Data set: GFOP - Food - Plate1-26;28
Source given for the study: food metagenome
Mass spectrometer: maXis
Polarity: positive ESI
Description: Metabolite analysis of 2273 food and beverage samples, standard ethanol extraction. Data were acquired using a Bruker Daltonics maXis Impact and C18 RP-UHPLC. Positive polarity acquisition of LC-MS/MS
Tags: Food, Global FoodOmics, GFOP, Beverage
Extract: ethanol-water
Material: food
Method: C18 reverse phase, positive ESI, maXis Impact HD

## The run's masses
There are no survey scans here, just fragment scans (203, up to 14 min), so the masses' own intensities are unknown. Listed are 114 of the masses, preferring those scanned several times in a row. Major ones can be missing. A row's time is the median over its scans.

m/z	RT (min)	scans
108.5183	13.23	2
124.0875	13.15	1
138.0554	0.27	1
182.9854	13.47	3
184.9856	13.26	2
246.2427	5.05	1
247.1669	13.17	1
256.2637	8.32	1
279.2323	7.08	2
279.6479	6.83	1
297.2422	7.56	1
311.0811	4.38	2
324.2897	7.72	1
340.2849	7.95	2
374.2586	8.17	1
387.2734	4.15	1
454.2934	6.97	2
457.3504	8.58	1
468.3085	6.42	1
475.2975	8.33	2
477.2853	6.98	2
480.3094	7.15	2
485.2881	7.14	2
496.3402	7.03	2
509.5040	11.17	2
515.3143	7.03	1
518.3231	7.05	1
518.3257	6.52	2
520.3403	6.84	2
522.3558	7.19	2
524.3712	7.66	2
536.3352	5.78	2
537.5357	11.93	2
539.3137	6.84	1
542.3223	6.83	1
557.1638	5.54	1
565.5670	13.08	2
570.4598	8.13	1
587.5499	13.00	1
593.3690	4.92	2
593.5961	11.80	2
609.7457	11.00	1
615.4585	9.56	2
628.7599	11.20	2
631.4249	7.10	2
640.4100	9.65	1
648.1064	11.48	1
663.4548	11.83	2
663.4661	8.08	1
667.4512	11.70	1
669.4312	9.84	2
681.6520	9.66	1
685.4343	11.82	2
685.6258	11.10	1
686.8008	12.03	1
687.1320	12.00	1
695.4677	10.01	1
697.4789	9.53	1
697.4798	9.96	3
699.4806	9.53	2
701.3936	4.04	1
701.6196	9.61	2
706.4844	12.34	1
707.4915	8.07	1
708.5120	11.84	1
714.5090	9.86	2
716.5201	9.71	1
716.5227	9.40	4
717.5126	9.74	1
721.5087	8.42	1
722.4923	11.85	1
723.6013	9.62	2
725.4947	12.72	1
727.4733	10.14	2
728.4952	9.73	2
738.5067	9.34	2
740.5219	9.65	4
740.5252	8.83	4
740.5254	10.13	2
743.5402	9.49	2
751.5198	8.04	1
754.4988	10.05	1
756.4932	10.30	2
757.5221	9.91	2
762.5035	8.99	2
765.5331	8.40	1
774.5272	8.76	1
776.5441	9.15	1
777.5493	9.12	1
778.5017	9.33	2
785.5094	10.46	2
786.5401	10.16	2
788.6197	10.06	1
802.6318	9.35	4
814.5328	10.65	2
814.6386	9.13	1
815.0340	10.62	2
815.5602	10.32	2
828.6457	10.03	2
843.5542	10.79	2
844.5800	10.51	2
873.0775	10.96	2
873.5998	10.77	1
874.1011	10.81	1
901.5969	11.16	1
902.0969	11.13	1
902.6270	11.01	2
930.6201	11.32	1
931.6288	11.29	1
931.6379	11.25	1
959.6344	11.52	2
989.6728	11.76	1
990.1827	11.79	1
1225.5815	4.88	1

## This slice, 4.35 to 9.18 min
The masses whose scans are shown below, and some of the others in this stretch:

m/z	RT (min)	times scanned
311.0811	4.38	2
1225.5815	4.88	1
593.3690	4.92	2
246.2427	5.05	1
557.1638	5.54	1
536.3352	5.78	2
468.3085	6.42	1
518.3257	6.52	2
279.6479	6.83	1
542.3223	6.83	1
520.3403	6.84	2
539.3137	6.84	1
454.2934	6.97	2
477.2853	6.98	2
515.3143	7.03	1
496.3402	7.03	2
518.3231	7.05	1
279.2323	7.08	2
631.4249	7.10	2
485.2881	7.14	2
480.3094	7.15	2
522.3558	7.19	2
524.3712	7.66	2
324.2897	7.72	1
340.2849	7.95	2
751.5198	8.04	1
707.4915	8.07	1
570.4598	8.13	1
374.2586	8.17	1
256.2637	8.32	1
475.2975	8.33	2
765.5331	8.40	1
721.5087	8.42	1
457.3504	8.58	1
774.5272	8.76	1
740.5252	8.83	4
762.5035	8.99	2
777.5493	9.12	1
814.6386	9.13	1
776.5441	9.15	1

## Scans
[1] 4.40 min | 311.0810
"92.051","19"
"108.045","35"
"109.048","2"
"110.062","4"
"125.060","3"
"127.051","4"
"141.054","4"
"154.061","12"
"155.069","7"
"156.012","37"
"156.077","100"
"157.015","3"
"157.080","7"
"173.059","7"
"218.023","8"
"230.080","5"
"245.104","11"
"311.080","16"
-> Likely Sulfadimethoxine, COc1cc(NS(=O)(=O)c2ccc(N)cc2)nc(OC)n1 (C12H14N4O4S, [M+H]+). Estimated probability 0.79. Class: Benzene and substituted derivatives.
Peaks:
92.051 C6H6N+ (*c1ccc(N)cc1)
108.045 C6H6NO+
154.061 C6H8N3O2+ (*Nc1cc(OC)nc(OC)n1)
156.012 C6H6NO2S+ (*S(=O)(=O)c1ccc(N)cc1)
156.077 C6H10N3O2+ (*Nc1cc(OC)nc(OC)n1)
218.023 C6H8N3O4S+ (*S(=O)(=O)Nc1cc(OC)nc(OC)n1)
245.104 C12H13N4O2+ (H2O2S lost)
311.080 C12H15N4O4S+ (precursor)
Candidates for C12H14N4O4S [M+H]+, with the chance of each:
0.79 Sulfadimethoxine, COc1cc(NS(=O)(=O)c2ccc(N)cc2)nc(OC)n1
0.09 sulphamoprine, COc1cc(OC)nc(NS(=O)(=O)c2ccc(N)cc2)n1
0.05 Sulfadoxine, COc1ncnc(NS(=O)(=O)c2ccc(N)cc2)c1OC
0.07 not listed

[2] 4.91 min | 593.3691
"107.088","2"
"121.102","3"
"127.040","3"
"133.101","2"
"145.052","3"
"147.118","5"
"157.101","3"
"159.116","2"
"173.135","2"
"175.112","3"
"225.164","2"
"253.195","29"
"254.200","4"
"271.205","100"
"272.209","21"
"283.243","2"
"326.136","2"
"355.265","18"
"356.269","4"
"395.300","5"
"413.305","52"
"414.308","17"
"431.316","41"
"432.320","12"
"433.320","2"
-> Ion formula C33H53O9+; adduct and structure open.

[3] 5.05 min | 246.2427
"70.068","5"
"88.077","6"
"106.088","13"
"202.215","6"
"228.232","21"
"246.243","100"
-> Ion formula C14H32NO2+; adduct and structure open. This scan alone may not settle the call.

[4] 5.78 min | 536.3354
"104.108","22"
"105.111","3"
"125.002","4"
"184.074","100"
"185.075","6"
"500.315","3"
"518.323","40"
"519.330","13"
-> Likely formula C26H50NO8P ([M+H]+, ion C26H51NO8P+). Estimated probability 0.81. Class: Glycerophospholipids.
Peaks:
104.108 C5H14NO+
184.074 C5H15NO4P+

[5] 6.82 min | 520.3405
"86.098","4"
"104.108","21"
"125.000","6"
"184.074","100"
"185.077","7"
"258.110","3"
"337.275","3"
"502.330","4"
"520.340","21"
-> LPC 18:2, C26H50NO7P, [M+H]+; lysophosphatidylcholine by its class-specific fragments.
Peaks:
104.108 C5H14NO+
125.000 C2H6O4P+
184.074 C5H15NO4P+
502.330 C26H49NO6P+ (H2O lost)
520.340 C26H51NO7P+ (precursor)

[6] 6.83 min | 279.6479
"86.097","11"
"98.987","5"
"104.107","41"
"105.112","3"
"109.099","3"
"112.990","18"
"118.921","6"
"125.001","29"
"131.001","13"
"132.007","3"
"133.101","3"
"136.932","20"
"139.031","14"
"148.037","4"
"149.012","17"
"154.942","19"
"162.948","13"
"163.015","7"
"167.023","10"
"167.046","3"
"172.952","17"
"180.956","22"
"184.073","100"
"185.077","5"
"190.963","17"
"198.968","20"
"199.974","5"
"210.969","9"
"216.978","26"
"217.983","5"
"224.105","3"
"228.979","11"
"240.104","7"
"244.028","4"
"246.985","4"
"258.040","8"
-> Unknown.

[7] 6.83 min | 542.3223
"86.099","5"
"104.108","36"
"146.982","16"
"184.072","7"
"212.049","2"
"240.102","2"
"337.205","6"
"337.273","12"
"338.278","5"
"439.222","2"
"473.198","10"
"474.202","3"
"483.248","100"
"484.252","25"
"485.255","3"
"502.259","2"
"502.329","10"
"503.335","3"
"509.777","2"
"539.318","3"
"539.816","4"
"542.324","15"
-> Comes out with scan 5, and together they fit one molecule, C26H50NO7P, as [M+H]+ there and [M+Na]+ here. So this ion is probably C26H50NNaO7P+.

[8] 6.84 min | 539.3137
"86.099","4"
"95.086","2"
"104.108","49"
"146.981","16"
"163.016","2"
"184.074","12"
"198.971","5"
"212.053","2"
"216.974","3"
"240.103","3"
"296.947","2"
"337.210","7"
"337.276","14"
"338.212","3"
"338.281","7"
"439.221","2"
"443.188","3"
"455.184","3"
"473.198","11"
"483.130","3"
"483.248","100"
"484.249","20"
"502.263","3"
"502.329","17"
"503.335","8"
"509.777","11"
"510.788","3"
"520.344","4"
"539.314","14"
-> Tentative composition C29H48O7P+. Another ion of the same compound would help confirm this.

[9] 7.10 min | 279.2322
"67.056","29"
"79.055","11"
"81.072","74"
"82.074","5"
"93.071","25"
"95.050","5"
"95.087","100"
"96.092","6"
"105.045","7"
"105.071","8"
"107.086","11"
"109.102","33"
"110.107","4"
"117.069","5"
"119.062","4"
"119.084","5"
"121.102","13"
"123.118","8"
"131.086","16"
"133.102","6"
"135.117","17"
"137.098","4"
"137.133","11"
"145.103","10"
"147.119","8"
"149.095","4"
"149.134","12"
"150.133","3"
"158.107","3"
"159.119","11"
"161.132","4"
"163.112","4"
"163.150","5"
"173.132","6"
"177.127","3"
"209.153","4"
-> Probably FA 18:3, C18H30O2, as [M+H]+. Estimated probability 0.81.
Peaks:
67.056 C5H7+
79.055 C6H7+
95.050 C6H7O+
95.087 C7H11+
105.071 C8H9+
107.086 C8H11+
109.102 C8H13+
121.102 C9H13+
123.118 C9H15+
131.086 C10H11+
133.102 C10H13+
135.117 C10H15+
137.098 C9H13O+
137.133 C10H17+
149.134 C11H17+
163.112 C11H15O+

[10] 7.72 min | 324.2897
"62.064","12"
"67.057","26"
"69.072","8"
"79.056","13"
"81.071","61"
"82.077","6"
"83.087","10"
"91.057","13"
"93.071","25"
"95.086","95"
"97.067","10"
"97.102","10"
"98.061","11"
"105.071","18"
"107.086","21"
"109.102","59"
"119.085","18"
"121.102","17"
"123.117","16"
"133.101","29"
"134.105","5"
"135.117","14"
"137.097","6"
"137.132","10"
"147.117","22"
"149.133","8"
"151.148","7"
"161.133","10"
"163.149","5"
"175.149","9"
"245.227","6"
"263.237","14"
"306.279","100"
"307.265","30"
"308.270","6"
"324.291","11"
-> Ion formula C20H38NO2+; adduct and structure open. Estimated probability 1.00.
Peaks:
83.087 C6H11+
93.071 C7H9+
95.086 C7H11+
97.102 C7H13+
98.061 C5H8NO+
105.071 C8H9+
107.086 C8H11+
109.102 C8H13+
121.102 C9H13+
123.117 C9H15+
133.101 C10H13+
135.117 C10H15+
137.097 C9H13O+
147.117 C11H15+
149.133 C11H17+
151.148 C11H19+
161.133 C12H17+
163.149 C12H19+
175.149 C13H19+
245.227 C18H29+
307.265 C20H35O2+ (NH3 lost)
324.291 C20H38NO2+ (precursor)

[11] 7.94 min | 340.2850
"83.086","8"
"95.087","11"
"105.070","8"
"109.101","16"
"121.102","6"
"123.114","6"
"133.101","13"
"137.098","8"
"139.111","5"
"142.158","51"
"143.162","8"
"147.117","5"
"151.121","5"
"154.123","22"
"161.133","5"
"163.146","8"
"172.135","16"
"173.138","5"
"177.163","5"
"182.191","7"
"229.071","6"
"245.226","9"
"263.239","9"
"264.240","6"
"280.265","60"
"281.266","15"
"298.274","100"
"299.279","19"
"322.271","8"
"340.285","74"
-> Ion formula C20H38NO3+; adduct and structure open. This scan alone may not settle the call.

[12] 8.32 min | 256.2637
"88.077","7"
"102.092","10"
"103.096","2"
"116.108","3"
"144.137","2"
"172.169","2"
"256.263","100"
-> Ion formula C16H34NO+; adduct and structure open. This scan alone may not settle the call.

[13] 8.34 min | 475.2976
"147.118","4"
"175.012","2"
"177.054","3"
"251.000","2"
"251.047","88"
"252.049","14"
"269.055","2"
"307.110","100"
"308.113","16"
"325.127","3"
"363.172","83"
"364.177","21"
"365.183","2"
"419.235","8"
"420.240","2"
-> Ion formula C28H44O4P+; adduct and structure open. This scan alone may not settle the call.

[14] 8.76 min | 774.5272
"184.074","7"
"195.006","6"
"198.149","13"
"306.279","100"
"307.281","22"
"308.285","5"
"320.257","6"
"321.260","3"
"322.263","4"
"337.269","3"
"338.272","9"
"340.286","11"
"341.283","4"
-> A weak lead: PS 35:2, C41H76NO10P, [M+H]+. Estimated probability 0.52.
Peaks:
184.074 C5H15NO4P+
195.006 C5H8O6P+
306.279 C20H36NO+
338.272 C20H36NO3+
340.286 C20H38NO3+

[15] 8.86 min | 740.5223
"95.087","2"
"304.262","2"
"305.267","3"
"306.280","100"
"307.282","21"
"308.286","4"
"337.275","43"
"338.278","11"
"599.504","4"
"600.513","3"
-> [M+H]+ of C41H74NO8P; probably LNAPE 18:2/N-18:2, CCCCCC=CCC=CCCCCCCCC(=O)NCCOP(=O)(O)OCC(O)COC(=O)CCCCCCCC=CCC=CCCCCC or a near isomer. Estimated probability 0.73. Class: Glycerophospholipids.
Peaks:
306.280 C20H36NO+
337.275 C21H37O3+
599.504 C39H67O4+

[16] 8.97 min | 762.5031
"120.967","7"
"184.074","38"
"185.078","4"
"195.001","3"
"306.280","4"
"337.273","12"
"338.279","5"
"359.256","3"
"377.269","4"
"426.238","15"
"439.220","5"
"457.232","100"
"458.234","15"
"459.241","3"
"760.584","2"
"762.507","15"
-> Ion formula C41H74NNaO8P+; adduct and structure open.

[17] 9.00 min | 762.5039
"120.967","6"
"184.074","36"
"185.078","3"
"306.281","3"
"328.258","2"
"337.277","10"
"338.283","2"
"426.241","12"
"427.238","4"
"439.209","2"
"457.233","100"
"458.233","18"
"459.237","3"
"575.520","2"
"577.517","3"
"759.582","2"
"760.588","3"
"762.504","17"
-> Likely formula C41H74NO8P ([M+Na]+, ion C41H74NNaO8P+). Estimated probability 0.93.
Peaks:
337.277 C21H37O3+
457.233 C21H39NaO7P+
762.504 C41H74NNaO8P+ (precursor)

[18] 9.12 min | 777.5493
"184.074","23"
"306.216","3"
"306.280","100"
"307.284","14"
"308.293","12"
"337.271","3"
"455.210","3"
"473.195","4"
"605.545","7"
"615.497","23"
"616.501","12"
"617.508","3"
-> Probably PS 35:1, C41H78NO10P, as [M+H]+. What was isolated is the M+1 isotope of that ion. Estimated probability 0.73.

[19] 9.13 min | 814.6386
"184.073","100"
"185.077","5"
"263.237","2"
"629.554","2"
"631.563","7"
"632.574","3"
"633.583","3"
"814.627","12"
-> Tentative composition C46H89NO8P+. Estimated probability 0.88. Class: Glycerophospholipids.

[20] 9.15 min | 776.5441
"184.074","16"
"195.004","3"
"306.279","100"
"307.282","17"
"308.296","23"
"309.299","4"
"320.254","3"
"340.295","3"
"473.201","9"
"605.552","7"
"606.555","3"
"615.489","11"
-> Probably PS 35:1, C41H78NO10P, as [M+H]+. Estimated probability 0.80.
Peaks:
184.074 C5H15NO4P+
306.279 C20H36NO+
308.296 C20H38NO+
605.552 C39H73O4+

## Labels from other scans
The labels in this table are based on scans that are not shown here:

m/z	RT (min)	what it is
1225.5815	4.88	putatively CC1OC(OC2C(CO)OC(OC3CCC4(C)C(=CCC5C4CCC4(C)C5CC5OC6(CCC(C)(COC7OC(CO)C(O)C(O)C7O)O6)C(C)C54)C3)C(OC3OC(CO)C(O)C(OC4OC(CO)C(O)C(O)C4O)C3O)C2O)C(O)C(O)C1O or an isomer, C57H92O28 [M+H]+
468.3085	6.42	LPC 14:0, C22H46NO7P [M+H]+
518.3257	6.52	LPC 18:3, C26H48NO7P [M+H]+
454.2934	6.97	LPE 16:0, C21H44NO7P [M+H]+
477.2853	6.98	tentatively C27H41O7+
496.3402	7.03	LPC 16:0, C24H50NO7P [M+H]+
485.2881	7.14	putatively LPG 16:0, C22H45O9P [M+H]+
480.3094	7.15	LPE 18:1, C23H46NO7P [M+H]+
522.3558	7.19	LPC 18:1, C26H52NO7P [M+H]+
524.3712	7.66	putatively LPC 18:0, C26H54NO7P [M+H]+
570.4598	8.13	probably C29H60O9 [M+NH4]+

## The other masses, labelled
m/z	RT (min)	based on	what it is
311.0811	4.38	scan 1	likely Sulfadimethoxine, C12H14N4O4S [M+H]+, often an added standard
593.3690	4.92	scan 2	probably C33H53O9+
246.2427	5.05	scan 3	probably C14H32NO2+
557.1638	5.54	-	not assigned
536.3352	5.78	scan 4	probably C26H50NO8P [M+H]+
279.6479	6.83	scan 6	not assigned
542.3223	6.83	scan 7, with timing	probably [M+Na]+ of the molecule that gives 520.3403 (LPC 18:2)
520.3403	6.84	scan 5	LPC 18:2, C26H50NO7P [M+H]+
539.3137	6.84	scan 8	tentatively C29H48O7P+
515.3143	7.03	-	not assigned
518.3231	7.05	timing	probably [M+Na]+ of the molecule that gives 496.3402 (LPC 16:0)
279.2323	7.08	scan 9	likely FA 18:3, C18H30O2 [M+H]+
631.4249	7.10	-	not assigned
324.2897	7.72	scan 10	C20H38NO2+
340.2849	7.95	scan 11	probably C20H38NO3+
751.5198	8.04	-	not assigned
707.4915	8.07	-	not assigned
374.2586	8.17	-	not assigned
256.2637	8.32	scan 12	probably C16H34NO+
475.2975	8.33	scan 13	probably C28H44O4P+
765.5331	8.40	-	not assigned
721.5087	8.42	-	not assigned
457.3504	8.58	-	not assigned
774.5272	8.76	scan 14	tentatively PS 35:2, C41H76NO10P [M+H]+
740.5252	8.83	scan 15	likely LNAPE 18:2/N-18:2 or an isomer, C41H74NO8P [M+H]+
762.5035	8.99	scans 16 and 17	probably C41H74NO8P [M+Na]+
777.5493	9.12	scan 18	perhaps an isotope peak of C41H79NO10P+
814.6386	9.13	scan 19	tentatively C46H89NO8P+
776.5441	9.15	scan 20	likely PS 35:1, C41H78NO10P [M+H]+

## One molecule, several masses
- At 6.84 min, 2 masses probably come from one molecule, LPC 18:2 (C26H50NO7P): 520.3403 [M+H]+ and 542.3223 [M+Na]+.
- At 7.03 min, 2 masses probably come from one molecule, LPC 16:0 (C24H50NO7P): 496.3402 [M+H]+ and 518.3231 [M+Na]+.